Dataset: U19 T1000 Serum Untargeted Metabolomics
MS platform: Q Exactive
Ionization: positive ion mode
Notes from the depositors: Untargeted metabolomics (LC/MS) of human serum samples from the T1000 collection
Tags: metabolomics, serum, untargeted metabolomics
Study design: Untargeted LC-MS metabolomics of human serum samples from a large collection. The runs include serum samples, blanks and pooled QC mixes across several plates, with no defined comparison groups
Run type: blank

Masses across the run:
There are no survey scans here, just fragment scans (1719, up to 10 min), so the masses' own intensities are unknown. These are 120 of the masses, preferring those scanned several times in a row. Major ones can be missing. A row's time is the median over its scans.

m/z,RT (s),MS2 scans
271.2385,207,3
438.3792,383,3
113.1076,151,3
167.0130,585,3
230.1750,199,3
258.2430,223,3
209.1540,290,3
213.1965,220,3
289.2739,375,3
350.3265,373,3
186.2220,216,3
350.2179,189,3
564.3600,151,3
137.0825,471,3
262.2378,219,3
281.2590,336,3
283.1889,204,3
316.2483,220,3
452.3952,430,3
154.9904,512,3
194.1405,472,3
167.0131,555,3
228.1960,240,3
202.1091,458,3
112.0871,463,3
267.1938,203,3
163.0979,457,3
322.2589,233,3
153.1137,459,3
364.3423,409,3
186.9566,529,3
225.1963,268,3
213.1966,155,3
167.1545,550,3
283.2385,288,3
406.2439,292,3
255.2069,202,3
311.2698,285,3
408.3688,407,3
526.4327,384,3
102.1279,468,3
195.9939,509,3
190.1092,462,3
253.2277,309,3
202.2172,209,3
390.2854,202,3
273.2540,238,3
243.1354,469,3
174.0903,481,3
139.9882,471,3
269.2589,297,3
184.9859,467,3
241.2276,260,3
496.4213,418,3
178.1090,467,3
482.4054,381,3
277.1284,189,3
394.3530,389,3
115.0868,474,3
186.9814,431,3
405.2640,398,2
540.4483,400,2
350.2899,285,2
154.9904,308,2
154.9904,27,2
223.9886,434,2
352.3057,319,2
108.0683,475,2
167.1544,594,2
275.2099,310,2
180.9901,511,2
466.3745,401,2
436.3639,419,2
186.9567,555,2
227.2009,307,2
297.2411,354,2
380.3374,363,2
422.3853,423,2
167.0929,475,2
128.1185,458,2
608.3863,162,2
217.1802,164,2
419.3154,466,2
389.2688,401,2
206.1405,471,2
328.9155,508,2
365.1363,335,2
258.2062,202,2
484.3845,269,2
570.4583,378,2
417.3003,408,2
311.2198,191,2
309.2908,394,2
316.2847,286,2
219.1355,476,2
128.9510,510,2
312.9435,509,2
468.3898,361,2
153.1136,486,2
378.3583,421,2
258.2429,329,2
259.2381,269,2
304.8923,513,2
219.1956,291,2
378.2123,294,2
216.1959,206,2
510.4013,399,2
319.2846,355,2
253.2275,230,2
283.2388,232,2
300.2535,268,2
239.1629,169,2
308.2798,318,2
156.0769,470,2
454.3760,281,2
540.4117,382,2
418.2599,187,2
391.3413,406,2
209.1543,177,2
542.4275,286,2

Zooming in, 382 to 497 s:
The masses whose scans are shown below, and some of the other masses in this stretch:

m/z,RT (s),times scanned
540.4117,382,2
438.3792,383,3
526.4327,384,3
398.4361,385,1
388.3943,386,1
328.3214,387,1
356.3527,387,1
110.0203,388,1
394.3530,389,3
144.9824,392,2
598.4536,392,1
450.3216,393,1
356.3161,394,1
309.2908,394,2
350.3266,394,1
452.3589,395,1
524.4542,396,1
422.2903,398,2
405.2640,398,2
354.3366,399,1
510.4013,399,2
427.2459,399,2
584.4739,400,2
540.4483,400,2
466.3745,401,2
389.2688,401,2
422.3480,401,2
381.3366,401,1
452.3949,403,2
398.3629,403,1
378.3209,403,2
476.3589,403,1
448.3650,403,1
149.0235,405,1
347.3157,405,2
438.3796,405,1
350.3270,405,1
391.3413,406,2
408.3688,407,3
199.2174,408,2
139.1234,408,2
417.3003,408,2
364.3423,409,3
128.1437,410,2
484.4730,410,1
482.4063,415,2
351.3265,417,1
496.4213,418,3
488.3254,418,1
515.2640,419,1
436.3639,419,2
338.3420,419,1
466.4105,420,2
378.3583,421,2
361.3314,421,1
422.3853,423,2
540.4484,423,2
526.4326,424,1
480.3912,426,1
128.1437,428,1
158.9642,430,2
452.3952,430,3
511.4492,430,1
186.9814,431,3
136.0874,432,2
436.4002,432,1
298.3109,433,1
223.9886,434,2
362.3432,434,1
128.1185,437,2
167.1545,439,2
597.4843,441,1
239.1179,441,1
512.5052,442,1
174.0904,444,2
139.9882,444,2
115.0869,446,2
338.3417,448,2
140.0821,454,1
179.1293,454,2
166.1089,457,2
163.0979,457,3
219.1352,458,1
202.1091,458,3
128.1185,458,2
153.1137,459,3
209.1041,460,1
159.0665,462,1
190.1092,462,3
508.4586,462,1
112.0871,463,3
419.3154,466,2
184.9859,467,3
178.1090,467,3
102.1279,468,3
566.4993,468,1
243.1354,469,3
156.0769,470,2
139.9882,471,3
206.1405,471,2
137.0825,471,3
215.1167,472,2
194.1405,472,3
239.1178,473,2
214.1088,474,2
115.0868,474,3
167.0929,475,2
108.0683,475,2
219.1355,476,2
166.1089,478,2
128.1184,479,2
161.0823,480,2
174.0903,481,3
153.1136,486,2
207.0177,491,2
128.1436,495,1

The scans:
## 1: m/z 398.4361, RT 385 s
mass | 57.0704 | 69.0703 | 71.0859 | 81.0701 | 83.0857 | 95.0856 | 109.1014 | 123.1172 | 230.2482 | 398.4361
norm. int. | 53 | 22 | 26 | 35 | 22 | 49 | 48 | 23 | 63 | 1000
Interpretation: The ion is C26H56NO+.
Assigned peaks: 57.0704 C4H9+; 69.0703 C5H9+; 71.0859 C5H11+; 81.0701 C6H9+; 83.0857 C6H11+; 95.0856 C7H11+; 109.1014 C8H13+; 123.1172 C9H15+; 230.2482 C14H32NO+ (loss of C12H24); 398.4361 C26H56NO+ precursor

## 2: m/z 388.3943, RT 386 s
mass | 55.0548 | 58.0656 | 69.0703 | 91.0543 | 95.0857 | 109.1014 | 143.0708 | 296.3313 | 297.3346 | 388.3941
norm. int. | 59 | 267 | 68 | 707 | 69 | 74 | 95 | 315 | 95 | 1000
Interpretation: Likely N-Benzyldimethylstearyl ammonium, CCCCCCCCCCCCCCCCCC[N+](C)(C)Cc1ccccc1 or a close isomer (C27H50N, [M]+). Class: Benzene and substituted derivatives.
Assigned peaks: 55.0548 C4H7+; 58.0656 C3H8N+; 69.0703 C5H9+; 91.0543 C7H7+; 95.0857 C7H11+; 109.1014 C8H13+; 296.3313 C20H42N+ (loss of C7H8); 388.3941 C27H50N+ precursor

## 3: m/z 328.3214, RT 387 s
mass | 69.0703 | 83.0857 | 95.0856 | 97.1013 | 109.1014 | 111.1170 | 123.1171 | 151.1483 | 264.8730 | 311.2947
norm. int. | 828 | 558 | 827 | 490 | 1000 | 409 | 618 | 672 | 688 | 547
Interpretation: Likely formula C20H38O2 ([M+NH4]+, ion C20H42NO2+).
Assigned peaks: 69.0703 C5H9+; 83.0857 C6H11+; 95.0856 C7H11+; 97.1013 C7H13+; 109.1014 C8H13+; 111.1170 C8H15+; 123.1171 C9H15+; 151.1483 C11H19+; 311.2947 C20H39O2+ (loss of NH3)

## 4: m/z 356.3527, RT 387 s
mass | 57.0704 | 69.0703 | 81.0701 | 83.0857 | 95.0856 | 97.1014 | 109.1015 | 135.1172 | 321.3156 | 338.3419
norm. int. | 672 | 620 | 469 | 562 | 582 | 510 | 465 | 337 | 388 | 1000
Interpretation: Likely formula C22H45NO2 ([M+H]+, ion C22H46NO2+). Class: Fatty Acyls.
Assigned peaks: 57.0704 C4H9+; 69.0703 C5H9+; 81.0701 C6H9+; 83.0857 C6H11+; 95.0856 C7H11+; 97.1014 C7H13+; 109.1015 C8H13+; 135.1172 C10H15+; 321.3156 C22H41O+ (loss of H2O + NH3); 338.3419 C22H44NO+ (loss of H2O)

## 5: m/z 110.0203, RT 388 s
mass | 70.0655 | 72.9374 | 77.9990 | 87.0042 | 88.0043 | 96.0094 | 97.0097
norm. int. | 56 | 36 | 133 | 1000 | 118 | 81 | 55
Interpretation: Reads as inorganic or metal-containing ion. A better scan would help confirm this.

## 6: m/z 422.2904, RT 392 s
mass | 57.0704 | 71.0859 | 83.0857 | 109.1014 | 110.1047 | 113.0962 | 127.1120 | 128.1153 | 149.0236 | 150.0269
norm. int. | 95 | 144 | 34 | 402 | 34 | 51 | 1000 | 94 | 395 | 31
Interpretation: Tentative composition C24H40NO5+.
Assigned peaks: 57.0704 C4H9+; 71.0859 C5H11+; 109.1014 C8H13+; 113.0962 C7H13O+; 127.1120 C8H15O+; 149.0236 C8H5O3+

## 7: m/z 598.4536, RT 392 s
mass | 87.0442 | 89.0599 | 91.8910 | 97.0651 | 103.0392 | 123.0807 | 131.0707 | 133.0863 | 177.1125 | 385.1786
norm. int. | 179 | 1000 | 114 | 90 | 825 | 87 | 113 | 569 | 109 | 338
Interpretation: Likely formula C30H60O10 ([M+NH4]+, ion C30H64NO10+). Class: Carboxylic acids and derivatives.
Assigned peaks: 87.0442 C4H7O2+; 89.0599 C4H9O2+; 97.0651 C6H9O+; 103.0392 C4H7O3+; 123.0807 C8H11O+; 131.0707 C6H11O3+; 133.0863 C6H13O3+; 177.1125 C8H17O4+

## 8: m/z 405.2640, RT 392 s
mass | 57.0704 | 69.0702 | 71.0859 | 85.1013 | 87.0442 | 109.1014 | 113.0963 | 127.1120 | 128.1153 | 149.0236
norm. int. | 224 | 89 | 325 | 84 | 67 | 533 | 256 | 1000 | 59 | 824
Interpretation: Likely formula C24H36O5 ([M+H]+, ion C24H37O5+). Class: Benzene and substituted derivatives.
Assigned peaks: 57.0704 C4H9+; 69.0702 C5H9+; 71.0859 C5H11+; 85.1013 C6H13+; 87.0442 C4H7O2+; 109.1014 C8H13+; 113.0963 C7H13O+; 127.1120 C8H15O+; 149.0236 C8H5O3+

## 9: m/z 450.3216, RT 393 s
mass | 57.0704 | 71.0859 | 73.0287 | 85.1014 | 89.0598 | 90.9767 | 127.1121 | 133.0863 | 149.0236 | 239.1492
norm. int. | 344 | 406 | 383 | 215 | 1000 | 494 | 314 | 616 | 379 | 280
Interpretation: Tentative composition C26H44NO5+.
Assigned peaks: 57.0704 C4H9+; 71.0859 C5H11+; 73.0287 C3H5O2+; 85.1014 C6H13+; 127.1121 C8H15O+; 149.0236 C8H5O3+

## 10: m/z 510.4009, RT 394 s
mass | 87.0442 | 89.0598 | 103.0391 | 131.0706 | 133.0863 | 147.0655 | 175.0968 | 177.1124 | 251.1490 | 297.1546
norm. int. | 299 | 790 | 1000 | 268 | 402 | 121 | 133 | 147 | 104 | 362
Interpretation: Likely formula C26H52O8 ([M+NH4]+, ion C26H56NO8+).
Assigned peaks: 87.0442 C4H7O2+; 89.0598 C4H9O2+; 103.0391 C4H7O3+; 131.0706 C6H11O3+; 133.0863 C6H13O3+; 147.0655 C6H11O4+; 175.0968 C8H15O4+; 177.1124 C8H17O4+; 251.1490 C11H23O6+; 297.1546 C12H25O8+
Structure candidates for C26H52O8 [M+NH4]+, most likely first: CCCCCCCCCCCCCCOCCOCCOCCOCCOCCOCC(=O)O, p=0.13; something else, p=0.87

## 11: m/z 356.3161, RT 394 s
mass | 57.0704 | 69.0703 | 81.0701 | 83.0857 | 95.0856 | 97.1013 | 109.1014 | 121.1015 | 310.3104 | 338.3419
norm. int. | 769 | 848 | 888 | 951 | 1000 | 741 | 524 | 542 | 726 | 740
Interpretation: The ion is C21H42NO3+.
Assigned peaks: 57.0704 C4H9+; 69.0703 C5H9+; 81.0701 C6H9+; 83.0857 C6H11+; 95.0856 C7H11+; 97.1013 C7H13+; 109.1014 C8H13+; 121.1015 C9H13+; 310.3104 C20H40NO+ (loss of CH2O2)

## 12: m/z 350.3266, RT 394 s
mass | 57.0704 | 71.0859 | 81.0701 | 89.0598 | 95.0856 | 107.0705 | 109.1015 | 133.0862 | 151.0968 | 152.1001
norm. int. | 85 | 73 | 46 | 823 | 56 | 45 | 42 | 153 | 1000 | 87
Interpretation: Tentatively 2-[2-(2-tridecoxyethoxy)ethoxy]ethanol, CCCCCCCCCCCCCOCCOCCOCCO or a related isomer (C19H40O4, [M+NH4]+). Class: Organooxygen compounds.
Assigned peaks: 57.0704 C4H9+; 71.0859 C5H11+; 81.0701 C6H9+; 95.0856 C7H11+; 107.0705 C4H11O3+; 109.1015 C8H13+; 151.0968 C6H15O4+ (loss of C13H29N)

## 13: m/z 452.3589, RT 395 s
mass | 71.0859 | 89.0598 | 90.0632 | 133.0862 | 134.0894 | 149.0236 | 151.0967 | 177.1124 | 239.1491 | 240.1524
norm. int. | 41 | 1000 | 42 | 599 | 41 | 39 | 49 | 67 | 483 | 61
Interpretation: Likely formula C23H46O7 ([M+NH4]+, ion C23H50NO7+).
Assigned peaks: 71.0859 C5H11+; 89.0598 C4H9O2+; 133.0862 C6H13O3+; 151.0967 C6H15O4+; 177.1124 C8H17O4+; 239.1491 C10H23O6+

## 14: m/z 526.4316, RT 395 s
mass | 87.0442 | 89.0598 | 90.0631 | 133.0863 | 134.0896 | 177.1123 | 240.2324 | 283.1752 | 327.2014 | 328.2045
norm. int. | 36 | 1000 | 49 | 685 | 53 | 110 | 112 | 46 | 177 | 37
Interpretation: Likely formula C27H56O8 ([M+NH4]+, ion C27H60NO8+). Class: Organooxygen compounds.
Assigned peaks: 240.2324 C15H30NO+; 283.1752 C12H27O7+; 327.2014 C14H31O8+ (loss of C13H29N)
Structure candidates for C27H56O8 [M+NH4]+, most likely first: CCCCCCCCCCCCCOCCOCCOCCOCCOCCOCCOCCO, p=0.18; CCCCCCCCCCCC(C)OCCOCCOCCOCCOCCOCCOCCO (in silico), p=0.06; something else, p=0.76

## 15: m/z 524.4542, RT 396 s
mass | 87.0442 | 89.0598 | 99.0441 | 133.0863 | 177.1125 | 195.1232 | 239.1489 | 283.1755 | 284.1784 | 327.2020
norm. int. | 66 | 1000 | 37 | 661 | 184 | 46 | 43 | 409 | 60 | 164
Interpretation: Likely formula C28H58O7 ([M+NH4]+, ion C28H62NO7+).
Assigned peaks: 87.0442 C4H7O2+; 195.1232 C8H19O5+; 239.1489 C10H23O6+; 283.1755 C12H27O7+
Structure candidates for C28H58O7 [M+NH4]+, most likely first: CCCCCCCCCCCCCCCCOCCOCCOCCOCCOCCOCCO, p=0.45; CCCCCCCCCCCCCCC(C)OCCOCCOCCOCCOCCOCCO (in silico), p=0.04; something else, p=0.51

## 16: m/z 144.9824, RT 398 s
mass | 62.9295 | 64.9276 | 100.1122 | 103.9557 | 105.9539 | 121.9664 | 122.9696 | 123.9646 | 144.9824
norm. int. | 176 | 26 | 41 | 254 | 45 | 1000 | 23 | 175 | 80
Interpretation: Reads as inorganic or metal-containing ion.

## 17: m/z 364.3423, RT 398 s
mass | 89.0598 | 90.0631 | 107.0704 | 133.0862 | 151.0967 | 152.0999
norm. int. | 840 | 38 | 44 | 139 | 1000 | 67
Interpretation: Tentatively 2-[2-(2-tetradecoxyethoxy)ethoxy]ethanol, CCCCCCCCCCCCCCOCCOCCOCCO or a related isomer (C20H42O4, [M+NH4]+). Class: Organooxygen compounds.
Assigned peaks: 107.0704 C4H11O3+; 151.0967 C6H15O4+

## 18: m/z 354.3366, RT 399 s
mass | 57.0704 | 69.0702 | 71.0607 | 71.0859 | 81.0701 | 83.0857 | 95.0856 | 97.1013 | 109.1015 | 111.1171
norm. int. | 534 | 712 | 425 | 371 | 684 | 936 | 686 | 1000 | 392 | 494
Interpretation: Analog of FA 22:1 amide; mass difference +15.9949, +O. So [M+H]+ of C22H43NO2. The link is tentative.
Assigned peaks: 57.0704 C4H9+; 69.0702 C5H9+; 71.0859 C5H11+; 81.0701 C6H9+; 83.0857 C6H11+; 95.0856 C7H11+; 97.1013 C7H13+; 109.1015 C8H13+; 111.1171 C8H15+

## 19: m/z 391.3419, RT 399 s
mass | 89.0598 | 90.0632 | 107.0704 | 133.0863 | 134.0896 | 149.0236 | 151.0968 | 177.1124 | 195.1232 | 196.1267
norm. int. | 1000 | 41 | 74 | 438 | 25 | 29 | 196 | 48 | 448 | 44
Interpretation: Likely 2-[2-[2-(2-tetradecoxyethoxy)ethoxy]ethoxy]ethanol, CCCCCCCCCCCCCCOCCOCCOCCOCCO or a close isomer (C22H46O5, [M+H]+). Class: Organooxygen compounds.
Assigned peaks: 107.0704 C4H11O3+; 151.0968 C6H15O4+; 195.1232 C8H19O5+ (loss of C14H28)

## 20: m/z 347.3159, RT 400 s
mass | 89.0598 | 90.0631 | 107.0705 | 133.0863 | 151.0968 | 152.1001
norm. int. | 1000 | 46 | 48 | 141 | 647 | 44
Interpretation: Comes out with scan 17, and the two masses fit one molecule, C20H42O4, as [M+NH4]+ there and [M+H]+ here. Likely 2-[2-(2-tetradecoxyethoxy)ethoxy]ethanol, CCCCCCCCCCCCCCOCCOCCOCCO or a close isomer (C20H42O4, [M+H]+). Class: Organooxygen compounds.
Assigned peaks: 107.0705 C4H11O3+; 151.0968 C6H15O4+ (loss of C14H28)

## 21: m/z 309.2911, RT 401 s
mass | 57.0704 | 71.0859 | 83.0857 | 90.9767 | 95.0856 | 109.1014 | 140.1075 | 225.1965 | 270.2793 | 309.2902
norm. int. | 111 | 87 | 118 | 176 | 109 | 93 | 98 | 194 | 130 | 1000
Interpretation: By mass alone: 140.1075 C8H14NO+, 109.1014 C8H13+, 95.0856 C7H11+, 83.0857 C6H11+, 71.0859 C5H11+, 57.0704 C4H9+.

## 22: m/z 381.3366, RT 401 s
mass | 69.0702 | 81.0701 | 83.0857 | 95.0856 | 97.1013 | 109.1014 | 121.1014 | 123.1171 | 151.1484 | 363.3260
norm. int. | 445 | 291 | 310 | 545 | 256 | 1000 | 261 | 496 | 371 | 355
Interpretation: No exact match. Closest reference: FA 22:1 ([M+H]+ 339.3258), shifted by +42.0106 (+C2H2O). So [M+H]+ of C24H44O3. The scaffold is a hypothesis.
Assigned peaks: 69.0702 C5H9+; 81.0701 C6H9+; 83.0857 C6H11+; 95.0856 C7H11+; 97.1013 C7H13+; 109.1014 C8H13+; 121.1014 C9H13+; 123.1171 C9H15+; 151.1484 C11H19+; 363.3260 C24H43O2+ (loss of H2O)

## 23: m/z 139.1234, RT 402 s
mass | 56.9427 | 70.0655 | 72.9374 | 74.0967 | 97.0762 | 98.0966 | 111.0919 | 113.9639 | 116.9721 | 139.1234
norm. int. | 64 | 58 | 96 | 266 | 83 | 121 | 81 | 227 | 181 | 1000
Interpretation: The ion is C8H15N2+. A better scan would help confirm this.

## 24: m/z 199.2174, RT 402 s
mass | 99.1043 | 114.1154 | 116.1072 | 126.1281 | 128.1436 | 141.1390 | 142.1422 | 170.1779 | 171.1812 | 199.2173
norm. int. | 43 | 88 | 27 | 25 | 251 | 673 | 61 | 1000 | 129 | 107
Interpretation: Tentative formulas, best first: C12H27N2+, score 0.81. The first would be C12H26N2 as [M+H]+. Under C12H27N2+: fragments: 141.1390 C8H17N2+, 128.1436 C8H18N+.

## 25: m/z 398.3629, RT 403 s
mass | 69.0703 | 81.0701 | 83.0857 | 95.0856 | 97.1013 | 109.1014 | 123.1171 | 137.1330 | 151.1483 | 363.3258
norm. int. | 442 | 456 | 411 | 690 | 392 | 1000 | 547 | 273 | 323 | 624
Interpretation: Elutes with scan 22, and together they fit one molecule, C24H44O3, as [M+H]+ there and [M+NH4]+ here. The ion is then C24H48NO3+.
Assigned peaks: 69.0703 C5H9+; 81.0701 C6H9+; 83.0857 C6H11+; 95.0856 C7H11+; 97.1013 C7H13+; 109.1014 C8H13+; 123.1171 C9H15+; 137.1330 C10H17+; 151.1483 C11H19+; 363.3258 C24H43O2+ (loss of H2O + NH3)

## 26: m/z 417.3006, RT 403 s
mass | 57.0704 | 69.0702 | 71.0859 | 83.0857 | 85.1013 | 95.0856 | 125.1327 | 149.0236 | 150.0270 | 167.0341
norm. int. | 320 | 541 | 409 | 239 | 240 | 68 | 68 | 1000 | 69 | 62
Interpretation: Tentative composition C26H41O4+.
Assigned peaks: 57.0704 C4H9+; 69.0702 C5H9+; 71.0859 C5H11+; 83.0857 C6H11+; 85.1013 C6H13+; 95.0856 C7H11+; 125.1327 C9H17+; 149.0236 C8H5O3+; 167.0341 C8H7O4+

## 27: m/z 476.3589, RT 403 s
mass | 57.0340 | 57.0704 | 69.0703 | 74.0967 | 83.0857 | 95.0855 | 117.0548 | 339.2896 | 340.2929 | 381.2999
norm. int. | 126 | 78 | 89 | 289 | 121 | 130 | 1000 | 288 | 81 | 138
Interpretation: The ion is C25H50NO7+.
Assigned peaks: 57.0340 C3H5O+; 57.0704 C4H9+; 69.0703 C5H9+; 83.0857 C6H11+; 95.0855 C7H11+; 117.0548 C5H9O3+; 339.2896 C21H39O3+ (loss of C4H11NO4); 381.2999 C23H41O4+

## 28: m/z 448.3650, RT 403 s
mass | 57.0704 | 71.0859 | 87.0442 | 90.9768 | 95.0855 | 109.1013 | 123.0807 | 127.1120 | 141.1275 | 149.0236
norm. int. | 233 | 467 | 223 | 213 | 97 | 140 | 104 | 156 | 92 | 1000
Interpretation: By mass alone: 127.1120 C8H15O+, 123.0807 C8H11O+, 109.1013 C8H13+, 95.0855 C7H11+, 87.0442 C4H7O2+, 71.0859 C5H11+, 57.0704 C4H9+.

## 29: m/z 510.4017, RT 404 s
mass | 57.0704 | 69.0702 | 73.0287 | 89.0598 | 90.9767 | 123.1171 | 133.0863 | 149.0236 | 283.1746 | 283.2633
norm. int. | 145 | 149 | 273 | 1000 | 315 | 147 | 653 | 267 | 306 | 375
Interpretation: Likely formula C26H52O8 ([M+NH4]+, ion C26H56NO8+). A better scan would help confirm this.
Assigned peaks: 57.0704 C4H9+; 69.0702 C5H9+; 73.0287 C3H5O2+; 89.0598 C4H9O2+; 123.1171 C9H15+; 133.0863 C6H13O3+; 149.0236 C8H5O3+; 283.1746 C12H27O7+
Structure candidates for C26H52O8 [M+NH4]+, most likely first: CCCCCCCCCCCCCCOCCOCCOCCOCCOCCOCC(=O)O, p=0.10; something else, p=0.90

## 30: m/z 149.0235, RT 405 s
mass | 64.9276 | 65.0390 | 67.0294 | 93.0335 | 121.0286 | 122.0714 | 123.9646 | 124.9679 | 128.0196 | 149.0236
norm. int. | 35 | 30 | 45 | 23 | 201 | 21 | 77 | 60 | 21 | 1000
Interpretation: The ion is C8H5O3+. May be an in-source fragment.

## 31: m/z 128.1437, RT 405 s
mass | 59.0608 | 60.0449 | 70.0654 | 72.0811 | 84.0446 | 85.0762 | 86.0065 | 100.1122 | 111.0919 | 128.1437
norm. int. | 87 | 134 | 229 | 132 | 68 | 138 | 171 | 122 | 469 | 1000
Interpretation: Tentative composition C8H18N+. A better scan would help confirm this.

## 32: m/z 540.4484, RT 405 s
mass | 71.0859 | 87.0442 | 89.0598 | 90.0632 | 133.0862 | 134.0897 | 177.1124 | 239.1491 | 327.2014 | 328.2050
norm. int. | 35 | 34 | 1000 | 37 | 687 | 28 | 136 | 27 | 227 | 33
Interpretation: Tentatively CCCCCCCCCCCCCCOCCOCCOCCOCCOCCOCCOCCO or a related isomer (C28H58O8, [M+NH4]+). Class: Organooxygen compounds.
Assigned peaks: 327.2014 C14H31O8+

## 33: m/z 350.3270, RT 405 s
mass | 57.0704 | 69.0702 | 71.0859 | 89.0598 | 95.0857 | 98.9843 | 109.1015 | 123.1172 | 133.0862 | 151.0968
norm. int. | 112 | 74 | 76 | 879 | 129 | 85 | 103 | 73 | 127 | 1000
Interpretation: Tentatively 2-[2-(2-tridecoxyethoxy)ethoxy]ethanol, CCCCCCCCCCCCCOCCOCCOCCO or a related isomer (C19H40O4, [M+NH4]+). Class: Organooxygen compounds.
Assigned peaks: 57.0704 C4H9+; 69.0702 C5H9+; 71.0859 C5H11+; 95.0857 C7H11+; 109.1015 C8H13+; 123.1172 C9H15+; 151.0968 C6H15O4+ (loss of C13H29N)
Structure candidates for C19H40O4 [M+NH4]+, most likely first: 2-[2-(2-tridecoxyethoxy)ethoxy]ethanol, CCCCCCCCCCCCCOCCOCCOCCO, p=0.38; 2-[2-(2-tridecan-2-yloxyethoxy)ethoxy]ethanol, CCCCCCCCCCCC(C)OCCOCCOCCO, p=0.05; 2-[2-[2-(11-methyldodecoxy)ethoxy]ethoxy]ethanol, CC(C)CCCCCCCCCCOCCOCCOCCO, p=0.04; something else, p=0.53

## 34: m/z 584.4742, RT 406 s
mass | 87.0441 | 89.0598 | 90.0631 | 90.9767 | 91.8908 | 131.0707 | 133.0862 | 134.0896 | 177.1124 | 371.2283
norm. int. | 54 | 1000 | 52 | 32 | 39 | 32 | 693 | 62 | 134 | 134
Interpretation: Tentatively CCCCCCCCCCCCCCOCCOCCOCCOCCOCCOCCOCCOCCO or a related isomer (C30H62O9, [M+NH4]+). Class: Organooxygen compounds.
Assigned peaks: 87.0441 C4H7O2+; 89.0598 C4H9O2+; 133.0862 C6H13O3+; 177.1124 C8H17O4+; 371.2283 C16H35O9+

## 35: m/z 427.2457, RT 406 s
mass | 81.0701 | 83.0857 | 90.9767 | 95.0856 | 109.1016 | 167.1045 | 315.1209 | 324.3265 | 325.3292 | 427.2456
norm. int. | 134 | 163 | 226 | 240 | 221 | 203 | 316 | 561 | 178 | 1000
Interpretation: This mass peaks at the same time as that of scan 8, and the two masses fit one molecule, C24H36O5, as [M+H]+ there and [M+Na]+ here. So this ion is probably C24H36NaO5+.
Assigned peaks: 81.0701 C6H9+; 83.0857 C6H11+; 95.0856 C7H11+; 109.1016 C8H13+; 167.1045 C8H16NaO2+; 315.1209 C16H20NaO5+ (loss of C8H16); 427.2456 C24H36NaO5+ precursor

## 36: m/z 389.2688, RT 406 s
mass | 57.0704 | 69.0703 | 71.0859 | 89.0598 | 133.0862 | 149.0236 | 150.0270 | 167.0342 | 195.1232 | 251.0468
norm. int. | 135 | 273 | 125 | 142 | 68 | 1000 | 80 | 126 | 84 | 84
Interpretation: Likely formula C24H36O4 ([M+H]+, ion C24H37O4+). Class: Benzene and substituted derivatives.
Assigned peaks: 57.0704 C4H9+; 69.0703 C5H9+; 71.0859 C5H11+; 149.0236 C8H5O3+; 167.0342 C8H7O4+
Structure candidates for C24H36O4 [M+H]+, most likely first: 2-O-(2-cyclohexylethyl) 1-O-octyl benzene-1,2-dicarboxylate, CCCCCCCCOC(=O)c1ccccc1C(=O)OCCC1CCCCC1, p=0.13; CCCCC(CC)COC(=O)c1ccccc1C(=O)OCCC1CCCCC1, p=0.13; 2-O-(2-ethylcyclohexyl) 1-O-octyl benzene-1,2-dicarboxylate, CCCCCCCCOC(=O)c1ccccc1C(=O)OC1CCCCC1CC, p=0.05; something else, p=0.69

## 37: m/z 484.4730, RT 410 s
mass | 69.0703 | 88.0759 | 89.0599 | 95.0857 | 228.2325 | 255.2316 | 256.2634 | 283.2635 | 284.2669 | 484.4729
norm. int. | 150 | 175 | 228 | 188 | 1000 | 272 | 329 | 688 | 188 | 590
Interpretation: Tentative composition C30H62NO3+.
Assigned peaks: 69.0703 C5H9+; 88.0759 C4H10NO+; 95.0857 C7H11+; 228.2325 C14H30NO+; 255.2316 C16H31O2+; 256.2634 C16H34NO+; 283.2635 C18H35O2+; 484.4729 C30H62NO3+ precursor

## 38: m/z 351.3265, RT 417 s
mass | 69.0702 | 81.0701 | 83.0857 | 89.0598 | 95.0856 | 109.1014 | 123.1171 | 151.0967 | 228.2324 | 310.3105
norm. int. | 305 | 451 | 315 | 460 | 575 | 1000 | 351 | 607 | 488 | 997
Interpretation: Likely formula C23H42O2 ([M+H]+, ion C23H43O2+).
Assigned peaks: 69.0702 C5H9+; 81.0701 C6H9+; 83.0857 C6H11+; 95.0856 C7H11+; 109.1014 C8H13+; 123.1171 C9H15+

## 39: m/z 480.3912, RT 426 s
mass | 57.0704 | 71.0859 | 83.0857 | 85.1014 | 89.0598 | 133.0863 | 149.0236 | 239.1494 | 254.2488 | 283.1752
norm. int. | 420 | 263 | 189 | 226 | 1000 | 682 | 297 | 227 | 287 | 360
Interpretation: By mass alone: 133.0863 C6H13O3+, 89.0598 C4H9O2+, 85.1014 C6H13+, 83.0857 C6H11+, 71.0859 C5H11+, 57.0704 C4H9+. Tentative formulas, best first: C25H54NO7+, score 0.40.

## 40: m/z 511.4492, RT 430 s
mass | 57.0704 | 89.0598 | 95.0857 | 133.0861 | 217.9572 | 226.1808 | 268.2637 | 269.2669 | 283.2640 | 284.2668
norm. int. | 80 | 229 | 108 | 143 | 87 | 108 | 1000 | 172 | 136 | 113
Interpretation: By mass alone: 95.0857 C7H11+, 89.0598 C4H9O2+, 57.0704 C4H9+.

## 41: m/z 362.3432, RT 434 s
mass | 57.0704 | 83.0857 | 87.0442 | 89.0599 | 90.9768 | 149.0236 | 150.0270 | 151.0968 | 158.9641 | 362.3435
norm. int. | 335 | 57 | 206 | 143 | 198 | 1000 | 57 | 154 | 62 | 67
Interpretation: By mass alone: 89.0599 C4H9O2+, 87.0442 C4H7O2+, 83.0857 C6H11+, 57.0704 C4H9+.

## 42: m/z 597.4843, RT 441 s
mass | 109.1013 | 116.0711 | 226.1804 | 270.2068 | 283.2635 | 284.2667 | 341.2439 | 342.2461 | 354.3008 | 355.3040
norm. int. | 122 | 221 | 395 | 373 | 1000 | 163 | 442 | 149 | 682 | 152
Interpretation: Tentative formulas, best first: C34H65N2O6+, score 0.89. Under C34H65N2O6+: fragments: 354.3008 C21H40NO3+, 341.2439 C18H33N2O4+, 283.2635 C18H35O2+, 270.2068 C15H28NO3+, 226.1804 C13H24NO2+, 116.0711 C5H10NO2+, 109.1013 C8H13+.

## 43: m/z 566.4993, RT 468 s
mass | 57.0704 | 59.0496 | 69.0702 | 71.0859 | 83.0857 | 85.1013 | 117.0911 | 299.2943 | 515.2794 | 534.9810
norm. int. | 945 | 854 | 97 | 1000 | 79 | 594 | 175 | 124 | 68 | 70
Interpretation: Likely formula C31H64O7 ([M+NH4]+, ion C31H68NO7+).
Assigned peaks: 57.0704 C4H9+; 59.0496 C3H7O+; 69.0702 C5H9+; 71.0859 C5H11+; 83.0857 C6H11+; 85.1013 C6H13+; 117.0911 C6H13O2+; 299.2943 C19H39O2+
Structure candidates for C31H64O7 [M+NH4]+, most likely first: CCCCCCCCCCCCCCCOCC(C)OCC(C)OCC(C)OCC(C)OCCOCCO, p=0.11; CCCCCCCCCCCCCCCCOCC(C)OCC(C)OCC(C)OCCOCCOCCO (in silico), p=0.07; CCCCCCCCCCCCCOCC(C)OCC(C)OCC(C)OCC(C)OCC(C)OCC(C)O (in silico), p=0.05; something else, p=0.77

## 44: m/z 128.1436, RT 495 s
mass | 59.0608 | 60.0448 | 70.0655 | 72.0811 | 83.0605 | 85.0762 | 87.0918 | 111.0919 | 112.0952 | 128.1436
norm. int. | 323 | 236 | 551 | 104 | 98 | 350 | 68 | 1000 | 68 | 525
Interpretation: Likely formula C8H17N ([M+H]+, ion C8H18N+). Some main peaks are unassigned, so the spectrum may be mixed.

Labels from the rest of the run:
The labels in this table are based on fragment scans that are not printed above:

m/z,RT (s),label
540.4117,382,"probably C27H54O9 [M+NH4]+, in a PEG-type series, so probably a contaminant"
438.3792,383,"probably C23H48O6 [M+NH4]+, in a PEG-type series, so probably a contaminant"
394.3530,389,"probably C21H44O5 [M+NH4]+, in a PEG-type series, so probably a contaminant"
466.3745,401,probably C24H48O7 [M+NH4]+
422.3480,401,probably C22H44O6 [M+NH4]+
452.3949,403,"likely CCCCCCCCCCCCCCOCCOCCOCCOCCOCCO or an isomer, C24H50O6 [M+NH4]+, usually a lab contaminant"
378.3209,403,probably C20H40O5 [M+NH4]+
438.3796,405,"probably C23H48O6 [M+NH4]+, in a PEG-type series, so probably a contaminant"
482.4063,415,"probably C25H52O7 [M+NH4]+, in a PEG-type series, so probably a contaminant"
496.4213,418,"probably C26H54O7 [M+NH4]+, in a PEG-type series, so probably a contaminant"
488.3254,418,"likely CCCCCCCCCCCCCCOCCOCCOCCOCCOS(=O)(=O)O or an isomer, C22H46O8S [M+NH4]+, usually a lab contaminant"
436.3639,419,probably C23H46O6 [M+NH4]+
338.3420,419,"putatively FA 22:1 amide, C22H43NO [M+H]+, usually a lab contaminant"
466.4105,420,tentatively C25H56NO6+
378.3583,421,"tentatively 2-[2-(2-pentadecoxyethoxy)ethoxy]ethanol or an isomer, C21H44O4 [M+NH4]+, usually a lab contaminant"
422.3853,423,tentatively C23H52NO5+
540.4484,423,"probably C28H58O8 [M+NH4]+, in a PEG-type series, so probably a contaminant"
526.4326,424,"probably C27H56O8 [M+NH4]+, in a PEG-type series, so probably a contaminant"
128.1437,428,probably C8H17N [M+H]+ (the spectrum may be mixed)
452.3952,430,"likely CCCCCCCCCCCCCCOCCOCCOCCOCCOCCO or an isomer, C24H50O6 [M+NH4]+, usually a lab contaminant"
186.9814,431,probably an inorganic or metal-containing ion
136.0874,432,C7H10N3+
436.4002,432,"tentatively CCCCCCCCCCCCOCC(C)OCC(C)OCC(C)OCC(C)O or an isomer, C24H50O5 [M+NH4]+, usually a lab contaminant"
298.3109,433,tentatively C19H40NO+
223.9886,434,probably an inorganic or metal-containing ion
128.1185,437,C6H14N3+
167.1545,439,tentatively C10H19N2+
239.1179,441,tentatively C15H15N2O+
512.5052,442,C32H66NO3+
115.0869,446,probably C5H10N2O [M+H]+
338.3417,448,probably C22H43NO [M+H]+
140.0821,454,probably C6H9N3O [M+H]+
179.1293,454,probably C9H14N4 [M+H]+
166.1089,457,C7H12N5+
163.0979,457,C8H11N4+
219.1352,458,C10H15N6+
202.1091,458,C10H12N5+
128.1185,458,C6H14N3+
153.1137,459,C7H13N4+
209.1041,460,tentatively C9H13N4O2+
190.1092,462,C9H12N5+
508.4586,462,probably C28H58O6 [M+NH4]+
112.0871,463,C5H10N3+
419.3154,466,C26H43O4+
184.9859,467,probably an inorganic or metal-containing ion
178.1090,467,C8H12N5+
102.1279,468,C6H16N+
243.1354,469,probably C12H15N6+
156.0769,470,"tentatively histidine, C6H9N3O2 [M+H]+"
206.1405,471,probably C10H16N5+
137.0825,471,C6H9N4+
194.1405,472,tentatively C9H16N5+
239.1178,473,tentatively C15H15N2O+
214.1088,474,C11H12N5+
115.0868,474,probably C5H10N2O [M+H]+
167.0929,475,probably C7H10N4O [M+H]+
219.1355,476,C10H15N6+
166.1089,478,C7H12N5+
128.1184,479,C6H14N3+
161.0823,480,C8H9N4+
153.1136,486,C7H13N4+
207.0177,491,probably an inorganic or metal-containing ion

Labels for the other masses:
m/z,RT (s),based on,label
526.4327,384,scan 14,"probably C27H56O8 [M+NH4]+, in a PEG-type series, so probably a contaminant"
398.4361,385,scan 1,C26H56NO+
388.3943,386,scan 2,"likely N-Benzyldimethylstearyl ammonium or an isomer, C27H50N [M]+, usually a lab contaminant"
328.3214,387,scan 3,probably C20H38O2 [M+NH4]+
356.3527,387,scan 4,probably C22H45NO2 [M+H]+
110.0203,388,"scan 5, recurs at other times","probably an inorganic or metal-containing ion (perhaps background, or a peak's tail)"
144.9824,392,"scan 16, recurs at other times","probably an inorganic or metal-containing ion (perhaps background, or a peak's tail)"
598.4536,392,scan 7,probably C30H60O10 [M+NH4]+
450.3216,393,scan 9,tentatively C26H44NO5+
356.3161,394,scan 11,C21H42NO3+
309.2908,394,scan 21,no label
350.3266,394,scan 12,"tentatively 2-[2-(2-tridecoxyethoxy)ethoxy]ethanol or an isomer, C19H40O4 [M+NH4]+, usually a lab contaminant"
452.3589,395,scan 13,"probably C23H46O7 [M+NH4]+, in a PEG-type series, so probably a contaminant"
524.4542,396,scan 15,probably C28H58O7 [M+NH4]+
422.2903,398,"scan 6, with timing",probably [M+NH4]+ of the molecule that gives 405.2640 (C24H36O5)
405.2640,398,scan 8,probably C24H36O5 [M+H]+
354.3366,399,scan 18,probably C22H43NO2 [M+H]+
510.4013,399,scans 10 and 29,probably C26H52O8 [M+NH4]+
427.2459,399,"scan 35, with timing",probably [M+Na]+ of the molecule that gives 405.2640 (C24H36O5)
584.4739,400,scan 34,"tentatively CCCCCCCCCCCCCCOCCOCCOCCOCCOCCOCCOCCOCCO or an isomer, C30H62O9 [M+NH4]+, usually a lab contaminant"
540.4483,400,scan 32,"tentatively CCCCCCCCCCCCCCOCCOCCOCCOCCOCCOCCOCCO or an isomer, C28H58O8 [M+NH4]+, usually a lab contaminant"
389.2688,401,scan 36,probably C24H36O4 [M+H]+
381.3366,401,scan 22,probably C24H44O3 [M+H]+
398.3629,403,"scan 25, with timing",probably [M+NH4]+ of the molecule that gives 381.3366 (C24H44O3)
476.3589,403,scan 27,C25H50NO7+
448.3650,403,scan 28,no label
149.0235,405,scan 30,probably C8H5O3+
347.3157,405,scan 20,"likely 2-[2-(2-tetradecoxyethoxy)ethoxy]ethanol or an isomer, C20H42O4 [M+H]+, usually a lab contaminant"
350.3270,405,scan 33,"tentatively 2-[2-(2-tridecoxyethoxy)ethoxy]ethanol or an isomer, C19H40O4 [M+NH4]+, usually a lab contaminant"
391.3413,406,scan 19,"likely 2-[2-[2-(2-tetradecoxyethoxy)ethoxy]ethoxy]ethanol or an isomer, C22H46O5 [M+H]+, usually a lab contaminant"
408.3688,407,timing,"probably [M+NH4]+ of the molecule that gives 391.3413 (C22H46O5), usually a lab contaminant"
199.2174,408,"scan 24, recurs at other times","no label (perhaps background, or a peak's tail)"
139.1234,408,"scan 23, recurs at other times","probably C8H15N2+ (perhaps background, or a peak's tail)"
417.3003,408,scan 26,tentatively C26H41O4+
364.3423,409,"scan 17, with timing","probably [M+NH4]+ of the molecule that gives 347.3157 (likely 2-[2-(2-tetradecoxyethoxy)ethoxy]ethanol or an isomer), usually a lab contaminant"
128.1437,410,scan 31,tentatively C8H18N+
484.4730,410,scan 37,tentatively C30H62NO3+
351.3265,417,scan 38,probably C23H42O2 [M+H]+
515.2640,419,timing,"probably [M+2Na-H]+ of the molecule that gives 488.3254 (likely CCCCCCCCCCCCCCOCCOCCOCCOCCOS(=O)(=O)O or an isomer), usually a lab contaminant"
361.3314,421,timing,"probably [M+H]+ of the molecule that gives 378.3583 (tentatively 2-[2-(2-pentadecoxyethoxy)ethoxy]ethanol or an isomer), usually a lab contaminant"
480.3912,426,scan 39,no label
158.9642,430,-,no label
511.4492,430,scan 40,no label
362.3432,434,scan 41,no label
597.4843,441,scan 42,no label
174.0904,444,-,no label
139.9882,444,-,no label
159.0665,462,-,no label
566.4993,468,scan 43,probably C31H64O7 [M+NH4]+
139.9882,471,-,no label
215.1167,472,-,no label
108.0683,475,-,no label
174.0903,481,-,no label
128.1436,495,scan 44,probably C8H17N [M+H]+ (the spectrum may be mixed)

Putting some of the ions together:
- At 398 s, 3 masses probably come from one molecule, C24H36O5: 405.2640 [M+H]+, 427.2459 [M+Na]+ and 422.2903 [M+NH4]+.
- At 401 s, 2 masses probably come from one molecule, C24H44O3: 381.3366 [M+H]+ and 398.3629 [M+NH4]+.
- At 405 s, 2 masses probably come from one molecule, likely 2-[2-(2-tetradecoxyethoxy)ethoxy]ethanol or an isomer (C20H42O4), usually a lab contaminant: 347.3157 [M+H]+ and 364.3423 [M+NH4]+.
- At 406 s, 2 masses probably come from one molecule, likely 2-[2-[2-(2-tetradecoxyethoxy)ethoxy]ethoxy]ethanol or an isomer (C22H46O5), usually a lab contaminant: 391.3413 [M+H]+ and 408.3688 [M+NH4]+.
- At 418 s, 2 masses probably come from one molecule, likely CCCCCCCCCCCCCCOCCOCCOCCOCCOS(=O)(=O)O or an isomer (C22H46O8S), usually a lab contaminant: 488.3254 [M+NH4]+ and 515.2640 [M+2Na-H]+.
- At 421 s, 2 masses probably come from one molecule, tentatively 2-[2-(2-pentadecoxyethoxy)ethoxy]ethanol or an isomer (C21H44O4), usually a lab contaminant: 378.3583 [M+NH4]+ and 361.3314 [M+H]+.